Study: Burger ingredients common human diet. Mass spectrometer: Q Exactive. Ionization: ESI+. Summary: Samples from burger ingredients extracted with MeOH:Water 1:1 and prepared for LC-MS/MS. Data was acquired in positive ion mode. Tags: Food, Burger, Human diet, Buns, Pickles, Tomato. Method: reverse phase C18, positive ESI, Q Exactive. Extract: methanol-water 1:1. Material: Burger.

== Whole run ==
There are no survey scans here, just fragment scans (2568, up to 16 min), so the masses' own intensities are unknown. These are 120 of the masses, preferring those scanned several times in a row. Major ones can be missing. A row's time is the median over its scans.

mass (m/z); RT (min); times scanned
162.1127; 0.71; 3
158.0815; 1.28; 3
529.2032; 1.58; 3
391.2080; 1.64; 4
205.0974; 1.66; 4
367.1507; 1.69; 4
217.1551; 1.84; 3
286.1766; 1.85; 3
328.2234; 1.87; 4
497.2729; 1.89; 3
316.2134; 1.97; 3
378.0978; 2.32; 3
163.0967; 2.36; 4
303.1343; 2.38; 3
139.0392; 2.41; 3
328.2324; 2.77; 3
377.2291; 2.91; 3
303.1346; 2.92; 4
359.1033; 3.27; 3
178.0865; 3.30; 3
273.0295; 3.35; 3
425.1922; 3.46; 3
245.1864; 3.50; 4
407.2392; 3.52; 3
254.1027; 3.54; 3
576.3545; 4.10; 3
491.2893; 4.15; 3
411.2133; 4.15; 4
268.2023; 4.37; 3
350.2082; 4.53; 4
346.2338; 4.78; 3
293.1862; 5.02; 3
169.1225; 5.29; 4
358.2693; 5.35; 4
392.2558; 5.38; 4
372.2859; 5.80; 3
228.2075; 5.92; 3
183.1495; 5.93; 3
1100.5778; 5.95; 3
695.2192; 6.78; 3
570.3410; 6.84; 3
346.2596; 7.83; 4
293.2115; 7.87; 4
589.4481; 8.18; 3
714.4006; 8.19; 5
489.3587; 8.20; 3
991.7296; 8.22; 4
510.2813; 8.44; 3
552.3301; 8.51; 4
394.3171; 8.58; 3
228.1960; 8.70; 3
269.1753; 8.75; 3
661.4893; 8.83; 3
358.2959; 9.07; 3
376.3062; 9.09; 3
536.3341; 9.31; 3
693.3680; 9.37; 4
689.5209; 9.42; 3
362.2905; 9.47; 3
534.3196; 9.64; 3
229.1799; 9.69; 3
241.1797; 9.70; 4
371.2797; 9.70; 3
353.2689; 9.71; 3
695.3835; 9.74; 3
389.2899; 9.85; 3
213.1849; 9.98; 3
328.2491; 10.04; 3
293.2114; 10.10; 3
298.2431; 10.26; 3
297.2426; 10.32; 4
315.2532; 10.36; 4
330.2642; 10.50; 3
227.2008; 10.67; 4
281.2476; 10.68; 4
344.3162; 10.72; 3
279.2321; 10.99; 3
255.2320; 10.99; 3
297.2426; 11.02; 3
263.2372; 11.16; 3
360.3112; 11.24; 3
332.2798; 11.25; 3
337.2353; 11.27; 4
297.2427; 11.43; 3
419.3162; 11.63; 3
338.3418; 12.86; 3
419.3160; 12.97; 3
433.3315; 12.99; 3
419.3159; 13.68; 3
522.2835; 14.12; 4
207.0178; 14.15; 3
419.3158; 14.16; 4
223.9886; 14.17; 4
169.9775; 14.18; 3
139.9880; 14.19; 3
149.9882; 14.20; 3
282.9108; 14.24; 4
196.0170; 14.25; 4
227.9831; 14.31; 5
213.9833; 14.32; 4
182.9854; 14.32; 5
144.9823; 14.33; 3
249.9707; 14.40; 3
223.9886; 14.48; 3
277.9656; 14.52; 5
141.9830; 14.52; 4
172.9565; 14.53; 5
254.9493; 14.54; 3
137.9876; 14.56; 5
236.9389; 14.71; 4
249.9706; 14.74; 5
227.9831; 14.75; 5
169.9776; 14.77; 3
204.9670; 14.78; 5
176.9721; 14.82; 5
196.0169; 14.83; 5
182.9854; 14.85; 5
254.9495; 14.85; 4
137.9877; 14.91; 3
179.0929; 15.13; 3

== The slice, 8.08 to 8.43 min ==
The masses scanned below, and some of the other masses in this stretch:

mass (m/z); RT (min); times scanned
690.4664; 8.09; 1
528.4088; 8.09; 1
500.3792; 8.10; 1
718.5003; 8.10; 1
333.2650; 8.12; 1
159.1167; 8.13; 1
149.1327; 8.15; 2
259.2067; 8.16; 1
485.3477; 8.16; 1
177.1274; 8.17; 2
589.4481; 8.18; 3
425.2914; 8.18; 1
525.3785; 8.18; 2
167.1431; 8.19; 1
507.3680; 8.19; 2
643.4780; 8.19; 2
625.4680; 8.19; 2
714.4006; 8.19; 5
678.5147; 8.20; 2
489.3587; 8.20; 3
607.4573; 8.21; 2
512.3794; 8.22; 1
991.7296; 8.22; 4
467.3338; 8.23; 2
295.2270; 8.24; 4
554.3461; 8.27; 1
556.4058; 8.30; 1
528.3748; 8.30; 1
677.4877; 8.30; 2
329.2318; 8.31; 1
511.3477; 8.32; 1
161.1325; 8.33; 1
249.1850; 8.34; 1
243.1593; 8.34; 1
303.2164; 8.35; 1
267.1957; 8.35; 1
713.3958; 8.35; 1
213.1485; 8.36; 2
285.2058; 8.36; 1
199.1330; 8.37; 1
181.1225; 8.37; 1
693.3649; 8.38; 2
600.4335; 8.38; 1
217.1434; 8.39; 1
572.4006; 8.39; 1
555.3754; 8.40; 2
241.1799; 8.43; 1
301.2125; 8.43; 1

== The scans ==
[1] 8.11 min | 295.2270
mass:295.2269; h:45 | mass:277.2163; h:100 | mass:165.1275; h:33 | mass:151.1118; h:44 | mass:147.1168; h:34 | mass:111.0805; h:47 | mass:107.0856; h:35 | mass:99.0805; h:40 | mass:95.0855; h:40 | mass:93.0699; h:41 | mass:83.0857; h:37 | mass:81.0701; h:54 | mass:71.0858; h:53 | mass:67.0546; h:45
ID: Ion formula C18H31O3+; adduct and structure open.
Peak assignments:
  m/z 67.0546 C5H7+
  m/z 71.0858 C5H11+
  m/z 81.0701 C6H9+
  m/z 83.0857 C6H11+
  m/z 93.0699 C7H9+
  m/z 95.0855 C7H11+
  m/z 99.0805 C6H11O+ (loss of C12H20O2)
  m/z 107.0856 C8H11+ (loss of C10H20O3)
  m/z 111.0805 C7H11O+ (loss of C11H20O2)
  m/z 147.1168 C11H15+ (loss of C7H16O3)
  m/z 151.1118 C10H15O+ (loss of C8H16O2)
  m/z 165.1275 C11H17O+ (loss of C7H14O2)
  m/z 277.2163 C18H29O2+ (loss of H2O)
  m/z 295.2269 C18H31O3+ precursor

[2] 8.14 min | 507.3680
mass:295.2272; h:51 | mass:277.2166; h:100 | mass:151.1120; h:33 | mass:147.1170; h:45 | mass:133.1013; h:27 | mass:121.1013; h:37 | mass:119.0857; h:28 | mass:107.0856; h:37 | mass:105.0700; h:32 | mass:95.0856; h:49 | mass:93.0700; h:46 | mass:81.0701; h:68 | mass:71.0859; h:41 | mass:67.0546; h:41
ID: Ion formula C30H51O6+; adduct and structure open.
Peak assignments:
  m/z 67.0546 C5H7+
  m/z 71.0859 C5H11+
  m/z 81.0701 C6H9+
  m/z 93.0700 C7H9+
  m/z 95.0856 C7H11+
  m/z 105.0700 C8H9+
  m/z 107.0856 C8H11+
  m/z 119.0857 C9H11+
  m/z 121.1013 C9H13+
  m/z 133.1013 C10H13+
  m/z 147.1170 C11H15+
  m/z 151.1120 C10H15O+
  m/z 277.2166 C18H29O2+
  m/z 295.2272 C18H31O3+

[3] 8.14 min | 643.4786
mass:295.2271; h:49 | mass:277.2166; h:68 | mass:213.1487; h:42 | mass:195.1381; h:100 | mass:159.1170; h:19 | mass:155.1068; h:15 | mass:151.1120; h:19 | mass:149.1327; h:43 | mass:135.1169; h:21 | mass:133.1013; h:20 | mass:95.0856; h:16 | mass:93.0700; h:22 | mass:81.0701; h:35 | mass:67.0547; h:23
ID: Ion formula C36H67O9+; adduct and structure open. Another ion of the same compound would help confirm this.
Peak assignments:
  m/z 67.0547 C5H7+
  m/z 81.0701 C6H9+
  m/z 93.0700 C7H9+
  m/z 95.0856 C7H11+
  m/z 133.1013 C10H13+
  m/z 135.1169 C10H15+
  m/z 149.1327 C11H17+
  m/z 151.1120 C10H15O+
  m/z 155.1068 C9H15O2+
  m/z 159.1170 C12H15+
  m/z 195.1381 C12H19O2+
  m/z 213.1487 C12H21O3+
  m/z 277.2166 C18H29O2+
  m/z 295.2271 C18H31O3+

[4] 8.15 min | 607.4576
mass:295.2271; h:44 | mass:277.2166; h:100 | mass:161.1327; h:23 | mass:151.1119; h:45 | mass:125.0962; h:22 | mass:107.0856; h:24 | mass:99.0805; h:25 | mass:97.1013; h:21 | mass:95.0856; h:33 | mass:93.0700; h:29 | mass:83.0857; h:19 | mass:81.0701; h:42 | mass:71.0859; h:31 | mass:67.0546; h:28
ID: Ion formula C36H63O7+; adduct and structure open. Another ion of the same compound would help confirm this.
Peak assignments:
  m/z 67.0546 C5H7+
  m/z 71.0859 C5H11+
  m/z 81.0701 C6H9+
  m/z 83.0857 C6H11+
  m/z 93.0700 C7H9+
  m/z 95.0856 C7H11+
  m/z 97.1013 C7H13+
  m/z 99.0805 C6H11O+
  m/z 107.0856 C8H11+
  m/z 125.0962 C8H13O+
  m/z 151.1119 C10H15O+
  m/z 161.1327 C12H17+
  m/z 277.2166 C18H29O2+
  m/z 295.2271 C18H31O3+

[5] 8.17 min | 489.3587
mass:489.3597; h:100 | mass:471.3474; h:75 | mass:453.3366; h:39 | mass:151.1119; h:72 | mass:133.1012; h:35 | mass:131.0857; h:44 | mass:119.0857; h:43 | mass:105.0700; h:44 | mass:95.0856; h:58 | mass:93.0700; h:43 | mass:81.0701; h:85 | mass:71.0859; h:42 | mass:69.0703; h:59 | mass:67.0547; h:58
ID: Ion formula C30H49O5+; adduct and structure open.
Peak assignments:
  m/z 67.0547 C5H7+
  m/z 69.0703 C5H9+
  m/z 71.0859 C5H11+
  m/z 81.0701 C6H9+
  m/z 93.0700 C7H9+
  m/z 95.0856 C7H11+
  m/z 105.0700 C8H9+
  m/z 119.0857 C9H11+
  m/z 131.0857 C10H11+
  m/z 133.1012 C10H13+
  m/z 151.1119 C10H15O+
  m/z 453.3366 C30H45O3+ (loss of 2 H2O)
  m/z 471.3474 C30H47O4+ (loss of H2O)
  m/z 489.3597 C30H49O5+ precursor

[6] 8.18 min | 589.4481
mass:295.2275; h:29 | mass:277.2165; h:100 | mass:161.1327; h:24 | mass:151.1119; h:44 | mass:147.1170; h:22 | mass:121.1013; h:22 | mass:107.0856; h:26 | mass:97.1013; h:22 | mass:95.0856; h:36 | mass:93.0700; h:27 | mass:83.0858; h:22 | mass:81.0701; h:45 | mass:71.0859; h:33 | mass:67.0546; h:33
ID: Ion formula C36H61O6+; adduct and structure open.
Peak assignments:
  m/z 67.0546 C5H7+
  m/z 71.0859 C5H11+
  m/z 81.0701 C6H9+
  m/z 83.0858 C6H11+
  m/z 93.0700 C7H9+
  m/z 95.0856 C7H11+
  m/z 97.1013 C7H13+
  m/z 107.0856 C8H11+
  m/z 121.1013 C9H13+
  m/z 147.1170 C11H15+
  m/z 151.1119 C10H15O+
  m/z 161.1327 C12H17+
  m/z 277.2165 C18H29O2+
  m/z 295.2275 C18H31O3+

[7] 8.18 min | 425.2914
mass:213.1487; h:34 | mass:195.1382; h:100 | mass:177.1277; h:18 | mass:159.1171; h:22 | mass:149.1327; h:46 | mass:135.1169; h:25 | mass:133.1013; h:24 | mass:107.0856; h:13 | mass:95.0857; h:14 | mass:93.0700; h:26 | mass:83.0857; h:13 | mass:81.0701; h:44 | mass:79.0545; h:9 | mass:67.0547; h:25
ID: Ion formula C24H41O6+; adduct and structure open.
Peak assignments:
  m/z 67.0547 C5H7+
  m/z 79.0545 C6H7+
  m/z 81.0701 C6H9+
  m/z 83.0857 C6H11+
  m/z 93.0700 C7H9+
  m/z 95.0857 C7H11+
  m/z 107.0856 C8H11+
  m/z 133.1013 C10H13+
  m/z 135.1169 C10H15+
  m/z 149.1327 C11H17+
  m/z 159.1171 C12H15+
  m/z 177.1277 C12H17O+
  m/z 195.1382 C12H19O2+
  m/z 213.1487 C12H21O3+

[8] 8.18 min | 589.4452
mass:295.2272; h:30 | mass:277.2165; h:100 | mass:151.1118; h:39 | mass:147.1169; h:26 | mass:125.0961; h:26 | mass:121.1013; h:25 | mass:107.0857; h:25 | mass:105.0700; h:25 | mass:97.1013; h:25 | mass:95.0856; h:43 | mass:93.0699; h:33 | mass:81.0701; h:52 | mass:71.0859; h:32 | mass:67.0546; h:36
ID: Ion formula C36H61O6+; adduct and structure open.
Peak assignments:
  m/z 67.0546 C5H7+
  m/z 71.0859 C5H11+
  m/z 81.0701 C6H9+
  m/z 93.0699 C7H9+
  m/z 95.0856 C7H11+
  m/z 97.1013 C7H13+
  m/z 105.0700 C8H9+
  m/z 107.0857 C8H11+
  m/z 121.1013 C9H13+
  m/z 125.0961 C8H13O+
  m/z 147.1169 C11H15+
  m/z 151.1118 C10H15O+
  m/z 277.2165 C18H29O2+
  m/z 295.2272 C18H31O3+

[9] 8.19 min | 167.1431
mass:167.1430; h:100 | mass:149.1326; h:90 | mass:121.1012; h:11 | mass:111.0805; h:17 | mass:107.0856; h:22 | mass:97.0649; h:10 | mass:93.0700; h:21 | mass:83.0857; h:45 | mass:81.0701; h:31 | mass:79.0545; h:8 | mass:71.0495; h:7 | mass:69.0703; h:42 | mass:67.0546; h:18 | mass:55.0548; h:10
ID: Ion formula C11H19O+; adduct and structure open.
Peak assignments:
  m/z 55.0548 C4H7+ (loss of C7H12O)
  m/z 67.0546 C5H7+ (loss of C6H12O)
  m/z 69.0703 C5H9+ (loss of C6H10O)
  m/z 71.0495 C4H7O+ (loss of C7H12)
  m/z 79.0545 C6H7+ (loss of C5H12O)
  m/z 81.0701 C6H9+ (loss of C5H10O)
  m/z 83.0857 C6H11+ (loss of C5H8O)
  m/z 93.0700 C7H9+ (loss of C4H10O)
  m/z 97.0649 C6H9O+ (loss of C5H10)
  m/z 107.0856 C8H11+ (loss of C3H8O)
  m/z 111.0805 C7H11O+ (loss of C4H8)
  m/z 121.1012 C9H13+ (loss of C2H6O)
  m/z 149.1326 C11H17+ (loss of H2O)
  m/z 167.1430 C11H19O+ precursor

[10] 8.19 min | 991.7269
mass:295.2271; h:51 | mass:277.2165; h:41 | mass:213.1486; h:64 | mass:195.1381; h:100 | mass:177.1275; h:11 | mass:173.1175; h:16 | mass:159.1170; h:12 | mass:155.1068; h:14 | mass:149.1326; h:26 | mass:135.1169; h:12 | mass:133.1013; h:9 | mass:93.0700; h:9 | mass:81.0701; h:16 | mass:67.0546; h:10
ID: Fragments with one fitting formula: 173.1175 C9H17O3+, 159.1170 C12H15+, 155.1068 C9H15O2+, 149.1326 C11H17+, 135.1169 C10H15+, 133.1013 C10H13+, 93.0700 C7H9+, 81.0701 C6H9+, 67.0546 C5H7+. No confident formula. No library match.

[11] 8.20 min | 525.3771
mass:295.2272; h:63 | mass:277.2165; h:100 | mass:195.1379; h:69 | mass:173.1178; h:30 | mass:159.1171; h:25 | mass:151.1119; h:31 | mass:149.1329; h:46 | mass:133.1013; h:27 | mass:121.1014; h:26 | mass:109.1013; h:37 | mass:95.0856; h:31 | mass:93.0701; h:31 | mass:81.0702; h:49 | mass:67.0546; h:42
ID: Fragments with one fitting formula: 173.1178 C9H17O3+, 159.1171 C12H15+, 151.1119 C10H15O+, 149.1329 C11H17+, 133.1013 C10H13+, 121.1014 C9H13+, 109.1013 C8H13+, 95.0856 C7H11+, 93.0701 C7H9+, 81.0702 C6H9+, 67.0546 C5H7+. Candidate ion formulas, none certain: C30H53O7+ 0.35. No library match.

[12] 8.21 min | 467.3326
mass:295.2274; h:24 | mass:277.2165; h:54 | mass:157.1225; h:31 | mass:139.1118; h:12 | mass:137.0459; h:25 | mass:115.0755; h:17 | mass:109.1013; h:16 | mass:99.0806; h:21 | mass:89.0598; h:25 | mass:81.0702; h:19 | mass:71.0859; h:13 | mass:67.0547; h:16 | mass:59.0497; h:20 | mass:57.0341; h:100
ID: Fragments with one fitting formula: 157.1225 C9H17O2+, 139.1118 C9H15O+, 137.0459 C5H5N4O+, 115.0755 C6H11O2+, 109.1013 C8H13+, 99.0806 C6H11O+, 89.0598 C4H9O2+, 81.0702 C6H9+, 71.0859 C5H11+, 67.0547 C5H7+, 59.0497 C3H7O+, 57.0341 C3H5O+. Possible markers: 89.0598 (polyethylene glycol unit). No confident formula. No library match.

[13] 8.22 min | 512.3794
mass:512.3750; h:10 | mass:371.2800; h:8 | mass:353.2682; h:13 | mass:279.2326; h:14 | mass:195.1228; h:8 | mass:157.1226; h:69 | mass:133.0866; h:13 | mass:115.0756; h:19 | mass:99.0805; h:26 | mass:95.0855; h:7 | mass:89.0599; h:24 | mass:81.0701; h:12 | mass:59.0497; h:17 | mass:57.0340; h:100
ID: Likely formula C25H50O9 ([M+NH4]+, ion C25H54NO9+). Class: Organooxygen compounds.
Peak assignments:
  m/z 57.0340 C3H5O+
  m/z 59.0497 C3H7O+
  m/z 81.0701 C6H9+
  m/z 89.0599 C4H9O2+
  m/z 95.0855 C7H11+
  m/z 99.0805 C6H11O+
  m/z 115.0756 C6H11O2+
  m/z 133.0866 C6H13O3+
  m/z 157.1226 C9H17O2+
  m/z 195.1228 C8H19O5+
  m/z 279.2326 C18H31O2+
  m/z 512.3750 C25H54NO9+ precursor

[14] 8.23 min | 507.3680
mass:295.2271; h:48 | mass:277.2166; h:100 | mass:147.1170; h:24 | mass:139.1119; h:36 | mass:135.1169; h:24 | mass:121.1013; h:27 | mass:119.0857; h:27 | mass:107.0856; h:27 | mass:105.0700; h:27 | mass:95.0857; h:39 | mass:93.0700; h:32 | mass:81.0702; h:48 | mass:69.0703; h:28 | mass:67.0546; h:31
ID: Ion formula C30H51O6+; adduct and structure open.
Peak assignments:
  m/z 67.0546 C5H7+
  m/z 69.0703 C5H9+
  m/z 81.0702 C6H9+
  m/z 93.0700 C7H9+
  m/z 95.0857 C7H11+
  m/z 105.0700 C8H9+
  m/z 107.0856 C8H11+
  m/z 119.0857 C9H11+
  m/z 121.1013 C9H13+
  m/z 135.1169 C10H15+
  m/z 139.1119 C9H15O+
  m/z 147.1170 C11H15+
  m/z 277.2166 C18H29O2+
  m/z 295.2271 C18H31O3+

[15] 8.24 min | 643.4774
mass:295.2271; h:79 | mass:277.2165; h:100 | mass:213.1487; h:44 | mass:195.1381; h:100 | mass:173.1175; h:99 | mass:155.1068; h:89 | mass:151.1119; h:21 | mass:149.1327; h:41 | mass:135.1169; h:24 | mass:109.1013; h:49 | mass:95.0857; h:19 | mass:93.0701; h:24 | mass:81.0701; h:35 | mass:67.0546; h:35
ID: Best ion formula, uncertain: C36H67O9+. Another ion of the same compound would help confirm this.
Peak assignments:
  m/z 67.0546 C5H7+
  m/z 81.0701 C6H9+
  m/z 93.0701 C7H9+
  m/z 95.0857 C7H11+
  m/z 109.1013 C8H13+
  m/z 135.1169 C10H15+
  m/z 149.1327 C11H17+
  m/z 151.1119 C10H15O+
  m/z 155.1068 C9H15O2+
  m/z 173.1175 C9H17O3+
  m/z 195.1381 C12H19O2+
  m/z 213.1487 C12H21O3+
  m/z 277.2165 C18H29O2+
  m/z 295.2271 C18H31O3+

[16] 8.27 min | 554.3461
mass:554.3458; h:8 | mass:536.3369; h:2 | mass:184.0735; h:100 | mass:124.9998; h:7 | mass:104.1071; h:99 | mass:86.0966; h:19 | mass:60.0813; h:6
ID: Tentatively the lipid PC 18:0;O (C26H52NO9P, [M+H]+).
Peak assignments:
  m/z 60.0813 C3H10N+
  m/z 86.0966 C5H12N+
  m/z 104.1071 C5H14NO+
  m/z 124.9998 C2H6O4P+
  m/z 184.0735 C5H15NO4P+
  m/z 554.3458 C26H53NO9P+ precursor

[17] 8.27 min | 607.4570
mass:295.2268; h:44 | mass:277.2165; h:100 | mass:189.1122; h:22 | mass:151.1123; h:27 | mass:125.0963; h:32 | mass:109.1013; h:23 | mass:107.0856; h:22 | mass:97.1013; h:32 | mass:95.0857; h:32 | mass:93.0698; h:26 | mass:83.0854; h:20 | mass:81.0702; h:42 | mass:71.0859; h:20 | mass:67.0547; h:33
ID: Best ion formula, uncertain: C36H63O7+. Another ion of the same compound would help confirm this.
Peak assignments:
  m/z 67.0547 C5H7+
  m/z 71.0859 C5H11+
  m/z 81.0702 C6H9+
  m/z 83.0854 C6H11+
  m/z 93.0698 C7H9+
  m/z 95.0857 C7H11+
  m/z 97.1013 C7H13+
  m/z 107.0856 C8H11+
  m/z 109.1013 C8H13+
  m/z 125.0963 C8H13O+
  m/z 151.1123 C10H15O+
  m/z 189.1122 C9H17O4+
  m/z 277.2165 C18H29O2+
  m/z 295.2268 C18H31O3+

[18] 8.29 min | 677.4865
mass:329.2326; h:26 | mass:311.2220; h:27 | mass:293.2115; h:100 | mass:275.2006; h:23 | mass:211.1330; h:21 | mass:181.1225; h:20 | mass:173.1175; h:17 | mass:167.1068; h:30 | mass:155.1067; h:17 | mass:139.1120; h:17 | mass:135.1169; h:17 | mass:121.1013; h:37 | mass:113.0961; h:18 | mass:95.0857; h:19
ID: Fragments with one fitting formula: 173.1175 C9H17O3+, 155.1067 C9H15O2+, 139.1120 C9H15O+, 135.1169 C10H15+, 121.1013 C9H13+, 113.0961 C7H13O+, 95.0857 C7H11+. Candidate ion formulas, none certain: C35H70N2O8P+ 0.23; C36H69O11+ 0.17. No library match.

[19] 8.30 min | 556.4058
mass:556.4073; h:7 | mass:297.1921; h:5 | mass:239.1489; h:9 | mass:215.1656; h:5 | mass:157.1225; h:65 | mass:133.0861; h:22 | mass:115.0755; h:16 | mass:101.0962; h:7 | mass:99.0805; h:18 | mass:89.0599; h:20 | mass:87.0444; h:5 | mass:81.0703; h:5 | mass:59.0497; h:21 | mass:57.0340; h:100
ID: Likely formula C27H54O10 ([M+NH4]+, ion C27H58NO10+).
Peak assignments:
  m/z 57.0340 C3H5O+
  m/z 59.0497 C3H7O+
  m/z 81.0703 C6H9+
  m/z 87.0444 C4H7O2+
  m/z 89.0599 C4H9O2+
  m/z 99.0805 C6H11O+
  m/z 101.0962 C6H13O+
  m/z 115.0755 C6H11O2+
  m/z 133.0861 C6H13O3+
  m/z 157.1225 C9H17O2+
  m/z 239.1489 C10H23O6+
  m/z 297.1921 C13H29O7+
  m/z 556.4073 C27H58NO10+ precursor
Candidates for C27H54O10 [M+NH4]+, with the chance of each:
  C=CCOCC(C)OCC(C)OCC(C)OCC(C)OCC(C)OCC(C)OCCOCCOCCO (in silico): 0.16
  something else: 0.84

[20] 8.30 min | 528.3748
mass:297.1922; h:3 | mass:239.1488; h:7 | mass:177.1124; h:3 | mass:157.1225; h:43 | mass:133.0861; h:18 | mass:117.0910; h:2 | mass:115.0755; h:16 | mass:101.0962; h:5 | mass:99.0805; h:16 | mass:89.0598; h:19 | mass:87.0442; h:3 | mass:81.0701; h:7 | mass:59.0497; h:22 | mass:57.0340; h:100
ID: Likely formula C25H50O10 ([M+NH4]+, ion C25H54NO10+). Class: Organooxygen compounds.
Peak assignments:
  m/z 57.0340 C3H5O+
  m/z 59.0497 C3H7O+
  m/z 81.0701 C6H9+
  m/z 89.0598 C4H9O2+
  m/z 99.0805 C6H11O+
  m/z 101.0962 C6H13O+
  m/z 115.0755 C6H11O2+
  m/z 133.0861 C6H13O3+
  m/z 157.1225 C9H17O2+
  m/z 239.1488 C10H23O6+
Candidates for C25H50O10 [M+NH4]+, with the chance of each:
  C=CCOCC(C)OCC(C)OCC(C)OCC(C)OCCOCCOCCOCCOCCO (in silico): 0.18
  something else: 0.82

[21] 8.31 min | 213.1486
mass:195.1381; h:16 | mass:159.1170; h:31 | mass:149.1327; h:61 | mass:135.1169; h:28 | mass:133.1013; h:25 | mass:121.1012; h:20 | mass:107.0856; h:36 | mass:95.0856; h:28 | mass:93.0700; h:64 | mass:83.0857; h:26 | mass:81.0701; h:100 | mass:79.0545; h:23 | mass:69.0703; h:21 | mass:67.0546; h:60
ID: Ion formula C12H21O3+; adduct and structure open.
Peak assignments:
  m/z 67.0546 C5H7+ (loss of C7H14O3)
  m/z 69.0703 C5H9+ (loss of C7H12O3)
  m/z 79.0545 C6H7+ (loss of C6H14O3)
  m/z 81.0701 C6H9+ (loss of C6H12O3)
  m/z 83.0857 C6H11+ (loss of C6H10O3)
  m/z 93.0700 C7H9+ (loss of C5H12O3)
  m/z 95.0856 C7H11+ (loss of C5H10O3)
  m/z 107.0856 C8H11+ (loss of C4H10O3)
  m/z 121.1012 C9H13+ (loss of C3H8O3)
  m/z 133.1013 C10H13+
  m/z 135.1169 C10H15+ (loss of C2H6O3)
  m/z 149.1327 C11H17+ (loss of CH2O2 + H2O)
  m/z 159.1170 C12H15+ (loss of 3 H2O)
  m/z 195.1381 C12H19O2+ (loss of H2O)

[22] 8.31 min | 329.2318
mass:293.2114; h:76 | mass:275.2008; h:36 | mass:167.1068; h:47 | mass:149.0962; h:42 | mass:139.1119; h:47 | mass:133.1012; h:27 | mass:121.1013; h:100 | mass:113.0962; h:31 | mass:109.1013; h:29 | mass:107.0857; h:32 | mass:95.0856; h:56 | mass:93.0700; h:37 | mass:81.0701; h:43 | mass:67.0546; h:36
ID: Ion formula C18H33O5+; adduct and structure open.
Peak assignments:
  m/z 67.0546 C5H7+
  m/z 81.0701 C6H9+
  m/z 93.0700 C7H9+
  m/z 95.0856 C7H11+
  m/z 107.0857 C8H11+
  m/z 109.1013 C8H13+
  m/z 113.0962 C7H13O+
  m/z 121.1013 C9H13+
  m/z 133.1012 C10H13+
  m/z 139.1119 C9H15O+ (loss of C9H18O4)
  m/z 149.0962 C10H13O+
  m/z 167.1068 C10H15O2+ (loss of C8H18O3)
  m/z 275.2008 C18H27O2+ (loss of 3 H2O)
  m/z 293.2114 C18H29O3+ (loss of 2 H2O)

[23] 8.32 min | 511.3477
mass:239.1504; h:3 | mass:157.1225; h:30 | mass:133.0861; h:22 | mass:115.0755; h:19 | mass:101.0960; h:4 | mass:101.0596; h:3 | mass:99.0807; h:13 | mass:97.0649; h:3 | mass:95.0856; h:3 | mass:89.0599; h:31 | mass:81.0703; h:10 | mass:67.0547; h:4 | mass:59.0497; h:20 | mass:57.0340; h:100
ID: Comes out with scan 20, and together they fit one molecule, C25H50O10, as [M+NH4]+ there and [M+H]+ here. The ion is then C25H51O10+.
Peak assignments:
  m/z 57.0340 C3H5O+
  m/z 59.0497 C3H7O+
  m/z 67.0547 C5H7+
  m/z 81.0703 C6H9+
  m/z 89.0599 C4H9O2+
  m/z 99.0807 C6H11O+
  m/z 101.0960 C6H13O+
  m/z 115.0755 C6H11O2+
  m/z 133.0861 C6H13O3+
  m/z 157.1225 C9H17O2+

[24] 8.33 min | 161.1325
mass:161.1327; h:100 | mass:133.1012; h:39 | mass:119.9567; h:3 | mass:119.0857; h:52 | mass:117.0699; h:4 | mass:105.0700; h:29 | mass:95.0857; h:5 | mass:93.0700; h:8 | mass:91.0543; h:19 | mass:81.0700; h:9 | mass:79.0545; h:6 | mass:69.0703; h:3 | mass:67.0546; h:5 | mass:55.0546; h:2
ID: Ion formula C12H17+; adduct and structure open.
Peak assignments:
  m/z 55.0546 C4H7+ (loss of C8H10)
  m/z 67.0546 C5H7+ (loss of C7H10)
  m/z 69.0703 C5H9+ (loss of C7H8)
  m/z 79.0545 C6H7+ (loss of C6H10)
  m/z 81.0700 C6H9+ (loss of C6H8)
  m/z 91.0543 C7H7+ (loss of C5H10)
  m/z 93.0700 C7H9+ (loss of C5H8)
  m/z 95.0857 C7H11+ (loss of C5H6)
  m/z 105.0700 C8H9+ (loss of C4H8)
  m/z 117.0699 C9H9+ (loss of C3H8)
  m/z 119.0857 C9H11+ (loss of C3H6)
  m/z 133.1012 C10H13+ (loss of C2H4)
  m/z 161.1327 C12H17+ precursor

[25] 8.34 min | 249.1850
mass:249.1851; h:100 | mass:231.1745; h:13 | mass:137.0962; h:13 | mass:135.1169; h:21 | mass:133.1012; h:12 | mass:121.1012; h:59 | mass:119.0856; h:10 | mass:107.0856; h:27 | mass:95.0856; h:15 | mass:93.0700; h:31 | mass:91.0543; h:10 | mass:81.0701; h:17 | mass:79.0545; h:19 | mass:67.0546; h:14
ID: Ion formula C16H25O2+; adduct and structure open.
Peak assignments:
  m/z 67.0546 C5H7+ (loss of C11H18O2)
  m/z 79.0545 C6H7+ (loss of C10H18O2)
  m/z 81.0701 C6H9+ (loss of C10H16O2)
  m/z 91.0543 C7H7+ (loss of C9H18O2)
  m/z 93.0700 C7H9+ (loss of C9H16O2)
  m/z 95.0856 C7H11+ (loss of C9H14O2)
  m/z 107.0856 C8H11+ (loss of C8H14O2)
  m/z 119.0856 C9H11+ (loss of C7H14O2)
  m/z 121.1012 C9H13+ (loss of C7H12O2)
  m/z 133.1012 C10H13+ (loss of C6H12O2)
  m/z 135.1169 C10H15+ (loss of C6H10O2)
  m/z 137.0962 C9H13O+ (loss of C7H12O)
  m/z 231.1745 C16H23O+ (loss of H2O)
  m/z 249.1851 C16H25O2+ precursor

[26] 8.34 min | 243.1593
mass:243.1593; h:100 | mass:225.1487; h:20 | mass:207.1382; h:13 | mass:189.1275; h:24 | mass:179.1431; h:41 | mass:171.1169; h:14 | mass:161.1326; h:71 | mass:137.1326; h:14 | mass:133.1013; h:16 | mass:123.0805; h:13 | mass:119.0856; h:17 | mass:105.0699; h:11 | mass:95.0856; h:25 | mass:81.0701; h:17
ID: Tentatively the lipid FA 13:2;O2 (C13H22O4, [M+H]+).
Peak assignments:
  m/z 81.0701 C6H9+ (loss of C7H14O4)
  m/z 95.0856 C7H11+ (loss of C6H12O4)
  m/z 105.0699 C8H9+
  m/z 119.0856 C9H11+
  m/z 123.0805 C8H11O+ (loss of C5H12O3)
  m/z 133.1013 C10H13+
  m/z 137.1326 C10H17+ (loss of C3H6O4)
  m/z 161.1326 C12H17+
  m/z 171.1169 C13H15+
  m/z 179.1431 C12H19O+ (loss of CH2O2 + H2O)
  m/z 189.1275 C13H17O+ (loss of 3 H2O)
  m/z 207.1382 C13H19O2+ (loss of 2 H2O)
  m/z 225.1487 C13H21O3+ (loss of H2O)
  m/z 243.1593 C13H23O4+ precursor

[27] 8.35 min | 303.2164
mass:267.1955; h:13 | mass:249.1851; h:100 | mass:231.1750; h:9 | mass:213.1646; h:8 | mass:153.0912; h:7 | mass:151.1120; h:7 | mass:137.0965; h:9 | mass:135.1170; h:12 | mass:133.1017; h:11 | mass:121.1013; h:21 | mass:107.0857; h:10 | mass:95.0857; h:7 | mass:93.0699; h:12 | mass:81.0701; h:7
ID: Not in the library, but it fragments like 13,14-dihydro Prostaglandin E1 (CCCCCC(O)CCC1C(O)CC(=O)C1CCCCCCC(=O)O) offset by -54.0470 = -C4H6. 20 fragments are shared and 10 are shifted. That gives C16H30O5 ([M+H]+). Treat the relationship as a lead only.
Peak assignments:
  m/z 81.0701 C6H9+
  m/z 93.0699 C7H9+
  m/z 95.0857 C7H11+
  m/z 107.0857 C8H11+
  m/z 121.1013 C9H13+
  m/z 133.1017 C10H13+
  m/z 135.1170 C10H15+
  m/z 151.1120 C10H15O+
  m/z 153.0912 C9H13O2+
  m/z 213.1646 C16H21+
  m/z 231.1750 C16H23O+
  m/z 249.1851 C16H25O2+ (loss of 3 H2O)
  m/z 267.1955 C16H27O3+ (loss of 2 H2O)

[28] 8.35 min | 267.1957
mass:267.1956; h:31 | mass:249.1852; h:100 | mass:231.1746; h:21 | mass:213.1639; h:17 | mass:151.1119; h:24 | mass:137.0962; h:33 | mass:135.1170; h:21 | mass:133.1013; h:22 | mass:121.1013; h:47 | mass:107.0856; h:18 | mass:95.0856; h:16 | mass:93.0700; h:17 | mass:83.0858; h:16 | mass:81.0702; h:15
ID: Elutes with scan 27, and the two masses fit one molecule, C16H30O5, as [M+H]+ there and [M+H-2H2O]+ here. The ion is then C16H27O3+.
Peak assignments:
  m/z 81.0702 C6H9+ (loss of C10H18O3)
  m/z 83.0858 C6H11+ (loss of C10H16O3)
  m/z 93.0700 C7H9+ (loss of C9H18O3)
  m/z 95.0856 C7H11+ (loss of C9H16O3)
  m/z 107.0856 C8H11+ (loss of C8H16O3)
  m/z 121.1013 C9H13+ (loss of C7H14O3)
  m/z 133.1013 C10H13+ (loss of C6H14O3)
  m/z 135.1170 C10H15+ (loss of C6H12O3)
  m/z 137.0962 C9H13O+ (loss of C7H14O2)
  m/z 151.1119 C10H15O+ (loss of C6H12O2)
  m/z 213.1639 C16H21+ (loss of 3 H2O)
  m/z 231.1746 C16H23O+ (loss of 2 H2O)
  m/z 249.1852 C16H25O2+ (loss of H2O)
  m/z 267.1956 C16H27O3+ precursor

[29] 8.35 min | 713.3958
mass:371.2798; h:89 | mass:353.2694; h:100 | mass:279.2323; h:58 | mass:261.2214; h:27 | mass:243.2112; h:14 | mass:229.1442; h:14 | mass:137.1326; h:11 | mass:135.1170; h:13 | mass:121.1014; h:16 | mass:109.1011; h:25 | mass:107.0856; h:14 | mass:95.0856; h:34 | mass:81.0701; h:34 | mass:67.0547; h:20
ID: Candidate ion formulas, none certain: C33H61O16+ 0.75. Top candidate: [M+H]+ of C33H60O16. If C33H61O16+: peaks explained: 371.2798 C21H39O5+, 353.2694 C21H37O4+, 279.2323 C18H31O2+, 261.2214 C18H29O+, 243.2112 C18H27+, 229.1442 C12H21O4+, 137.1326 C10H17+, 135.1170 C10H15+, 121.1014 C9H13+, 109.1011 C8H13+, 107.0856 C8H11+, 95.0856 C7H11+, 81.0701 C6H9+, 67.0547 C5H7+. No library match.

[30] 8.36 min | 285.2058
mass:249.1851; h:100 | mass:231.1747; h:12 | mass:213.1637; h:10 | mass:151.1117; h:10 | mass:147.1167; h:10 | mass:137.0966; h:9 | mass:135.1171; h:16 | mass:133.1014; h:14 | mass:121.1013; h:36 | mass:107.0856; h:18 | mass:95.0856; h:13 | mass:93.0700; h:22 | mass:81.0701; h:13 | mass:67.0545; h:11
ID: Appears at about the same time as scan 27, and the two masses fit one molecule, C16H30O5, as [M+H]+ there and [M+H-H2O]+ here. That would make the ion C16H29O4+.
Peak assignments:
  m/z 67.0545 C5H7+
  m/z 81.0701 C6H9+
  m/z 93.0700 C7H9+ (loss of C9H20O4)
  m/z 95.0856 C7H11+ (loss of C9H18O4)
  m/z 107.0856 C8H11+ (loss of C8H18O4)
  m/z 121.1013 C9H13+ (loss of C7H16O4)
  m/z 133.1014 C10H13+
  m/z 135.1171 C10H15+ (loss of C6H14O4)
  m/z 137.0966 C9H13O+ (loss of C7H16O3)
  m/z 147.1167 C11H15+
  m/z 151.1117 C10H15O+ (loss of C6H14O3)
  m/z 213.1637 C16H21+
  m/z 231.1747 C16H23O+ (loss of 3 H2O)
  m/z 249.1851 C16H25O2+ (loss of 2 H2O)

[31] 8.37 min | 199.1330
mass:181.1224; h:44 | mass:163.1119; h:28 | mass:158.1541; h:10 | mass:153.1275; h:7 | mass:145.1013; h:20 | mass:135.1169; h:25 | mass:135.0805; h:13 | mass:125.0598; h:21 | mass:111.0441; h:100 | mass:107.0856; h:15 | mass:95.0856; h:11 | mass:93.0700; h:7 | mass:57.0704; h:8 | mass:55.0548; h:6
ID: Ion formula C11H19O3+; adduct and structure open.
Peak assignments:
  m/z 55.0548 C4H7+ (loss of C7H12O3)
  m/z 57.0704 C4H9+ (loss of C7H10O3)
  m/z 93.0700 C7H9+ (loss of C4H10O3)
  m/z 95.0856 C7H11+ (loss of C4H8O3)
  m/z 107.0856 C8H11+ (loss of C3H8O3)
  m/z 111.0441 C6H7O2+ (loss of C5H12O)
  m/z 125.0598 C7H9O2+ (loss of C4H10O)
  m/z 135.0805 C9H11O+
  m/z 135.1169 C10H15+ (loss of CH2O2 + H2O)
  m/z 145.1013 C11H13+ (loss of 3 H2O)
  m/z 153.1275 C10H17O+ (loss of CH2O2)
  m/z 163.1119 C11H15O+ (loss of 2 H2O)
  m/z 181.1224 C11H17O2+ (loss of H2O)

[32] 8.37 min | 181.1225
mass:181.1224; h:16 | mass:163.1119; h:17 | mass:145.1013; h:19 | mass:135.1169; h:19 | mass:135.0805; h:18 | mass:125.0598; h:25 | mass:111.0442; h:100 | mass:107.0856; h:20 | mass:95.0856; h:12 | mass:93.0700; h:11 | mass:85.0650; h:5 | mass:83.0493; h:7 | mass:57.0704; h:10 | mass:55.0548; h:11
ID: Ion formula C11H17O2+; adduct and structure open. Possibly formed in the source.
Peak assignments:
  m/z 55.0548 C4H7+ (loss of C7H10O2)
  m/z 57.0704 C4H9+ (loss of C7H8O2)
  m/z 83.0493 C5H7O+ (loss of C6H10O)
  m/z 85.0650 C5H9O+ (loss of C6H8O)
  m/z 93.0700 C7H9+ (loss of C4H8O2)
  m/z 95.0856 C7H11+ (loss of C4H6O2)
  m/z 107.0856 C8H11+ (loss of C3H6O2)
  m/z 111.0442 C6H7O2+ (loss of C5H10)
  m/z 125.0598 C7H9O2+ (loss of C4H8)
  m/z 135.0805 C9H11O+ (loss of C2H6O)
  m/z 135.1169 C10H15+ (loss of CH2O2)
  m/z 145.1013 C11H13+ (loss of 2 H2O)
  m/z 163.1119 C11H15O+ (loss of H2O)
  m/z 181.1224 C11H17O2+ precursor

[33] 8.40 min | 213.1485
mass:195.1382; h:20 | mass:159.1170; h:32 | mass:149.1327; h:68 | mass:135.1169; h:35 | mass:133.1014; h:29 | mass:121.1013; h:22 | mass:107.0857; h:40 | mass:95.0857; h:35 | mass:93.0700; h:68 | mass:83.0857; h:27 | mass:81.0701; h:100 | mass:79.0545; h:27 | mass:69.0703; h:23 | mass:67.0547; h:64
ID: Ion formula C12H21O3+; adduct and structure open.
Peak assignments:
  m/z 67.0547 C5H7+ (loss of C7H14O3)
  m/z 69.0703 C5H9+ (loss of C7H12O3)
  m/z 79.0545 C6H7+ (loss of C6H14O3)
  m/z 81.0701 C6H9+ (loss of C6H12O3)
  m/z 83.0857 C6H11+ (loss of C6H10O3)
  m/z 93.0700 C7H9+ (loss of C5H12O3)
  m/z 95.0857 C7H11+ (loss of C5H10O3)
  m/z 107.0857 C8H11+ (loss of C4H10O3)
  m/z 121.1013 C9H13+ (loss of C3H8O3)
  m/z 133.1014 C10H13+
  m/z 135.1169 C10H15+ (loss of C2H6O3)
  m/z 149.1327 C11H17+ (loss of CH2O2 + H2O)
  m/z 159.1170 C12H15+ (loss of 3 H2O)
  m/z 195.1382 C12H19O2+ (loss of H2O)

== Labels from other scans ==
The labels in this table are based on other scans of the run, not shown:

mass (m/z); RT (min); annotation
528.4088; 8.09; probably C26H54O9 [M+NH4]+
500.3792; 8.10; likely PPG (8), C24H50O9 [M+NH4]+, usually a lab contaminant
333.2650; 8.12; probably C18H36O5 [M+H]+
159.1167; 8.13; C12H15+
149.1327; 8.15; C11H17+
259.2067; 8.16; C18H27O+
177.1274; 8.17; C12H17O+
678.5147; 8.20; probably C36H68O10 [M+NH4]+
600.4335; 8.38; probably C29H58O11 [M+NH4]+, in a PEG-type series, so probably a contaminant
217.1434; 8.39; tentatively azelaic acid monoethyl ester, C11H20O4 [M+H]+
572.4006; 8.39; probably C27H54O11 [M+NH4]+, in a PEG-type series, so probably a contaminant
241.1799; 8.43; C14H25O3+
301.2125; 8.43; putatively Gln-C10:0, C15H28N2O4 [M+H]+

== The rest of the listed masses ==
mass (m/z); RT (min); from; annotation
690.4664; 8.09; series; likely a PEG-type polymer or detergent, one of a series 44.026 Da apart in neutral mass
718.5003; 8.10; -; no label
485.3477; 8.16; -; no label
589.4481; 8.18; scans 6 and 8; C36H61O6+
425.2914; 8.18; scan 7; C24H41O6+
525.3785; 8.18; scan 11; no label
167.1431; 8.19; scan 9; C11H19O+
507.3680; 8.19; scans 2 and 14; C30H51O6+
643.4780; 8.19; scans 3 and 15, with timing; probably [M+H-H2O]+ of the molecule that gives 678.5147 (C36H68O10)
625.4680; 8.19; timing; probably [M+H-2H2O]+ of the molecule that gives 678.5147 (C36H68O10)
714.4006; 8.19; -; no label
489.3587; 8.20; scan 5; C30H49O5+
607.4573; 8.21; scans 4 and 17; probably C36H63O7+
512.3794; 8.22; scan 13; probably C25H50O9 [M+NH4]+, in a PEG-type series, so probably a contaminant
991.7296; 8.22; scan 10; no label
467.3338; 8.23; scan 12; no label
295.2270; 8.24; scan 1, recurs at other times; C18H31O3+ (perhaps background, or a peak's tail)
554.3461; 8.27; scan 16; tentatively PC 18:0;O, C26H52NO9P [M+H]+
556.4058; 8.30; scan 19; probably C27H54O10 [M+NH4]+, in a PEG-type series, so probably a contaminant
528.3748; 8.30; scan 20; probably C25H50O10 [M+NH4]+, in a PEG-type series, so probably a contaminant
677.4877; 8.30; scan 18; no label
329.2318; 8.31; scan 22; C18H33O5+
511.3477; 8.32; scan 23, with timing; probably [M+H]+ of the molecule that gives 528.3748 (C25H50O10), in a PEG-type series, so probably a contaminant
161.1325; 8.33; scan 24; C12H17+
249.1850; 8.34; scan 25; C16H25O2+
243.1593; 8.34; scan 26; tentatively FA 13:2;O2, C13H22O4 [M+H]+
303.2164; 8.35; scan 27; probably C16H30O5 [M+H]+
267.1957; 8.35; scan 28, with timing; probably [M+H-2H2O]+ of the molecule that gives 303.2164 (C16H30O5)
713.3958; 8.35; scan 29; no label
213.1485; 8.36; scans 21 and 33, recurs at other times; C12H21O3+ (perhaps background, or a peak's tail)
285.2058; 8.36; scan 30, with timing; probably [M+H-H2O]+ of the molecule that gives 303.2164 (C16H30O5)
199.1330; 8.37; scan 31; C11H19O3+
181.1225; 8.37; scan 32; C11H17O2+
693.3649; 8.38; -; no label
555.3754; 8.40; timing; probably [M+H]+ of the molecule that gives 572.4006 (C27H54O11), in a PEG-type series, so probably a contaminant

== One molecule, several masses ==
- At 8.20 min, 3 masses probably come from one molecule, C36H68O10: 678.5147 [M+NH4]+, 643.4780 [M+H-H2O]+ and 625.4680 [M+H-2H2O]+.
- At 8.30 min, 2 masses probably come from one molecule, C25H50O10, in a PEG-type series, so probably a contaminant: 528.3748 [M+NH4]+ and 511.3477 [M+H]+.
- At 8.35 min, 3 masses probably come from one molecule, C16H30O5: 303.2164 [M+H]+, 285.2058 [M+H-H2O]+ and 267.1957 [M+H-2H2O]+.
- At 8.39 min, 2 masses probably come from one molecule, C27H54O11, in a PEG-type series, so probably a contaminant: 572.4006 [M+NH4]+ and 555.3754 [M+H]+.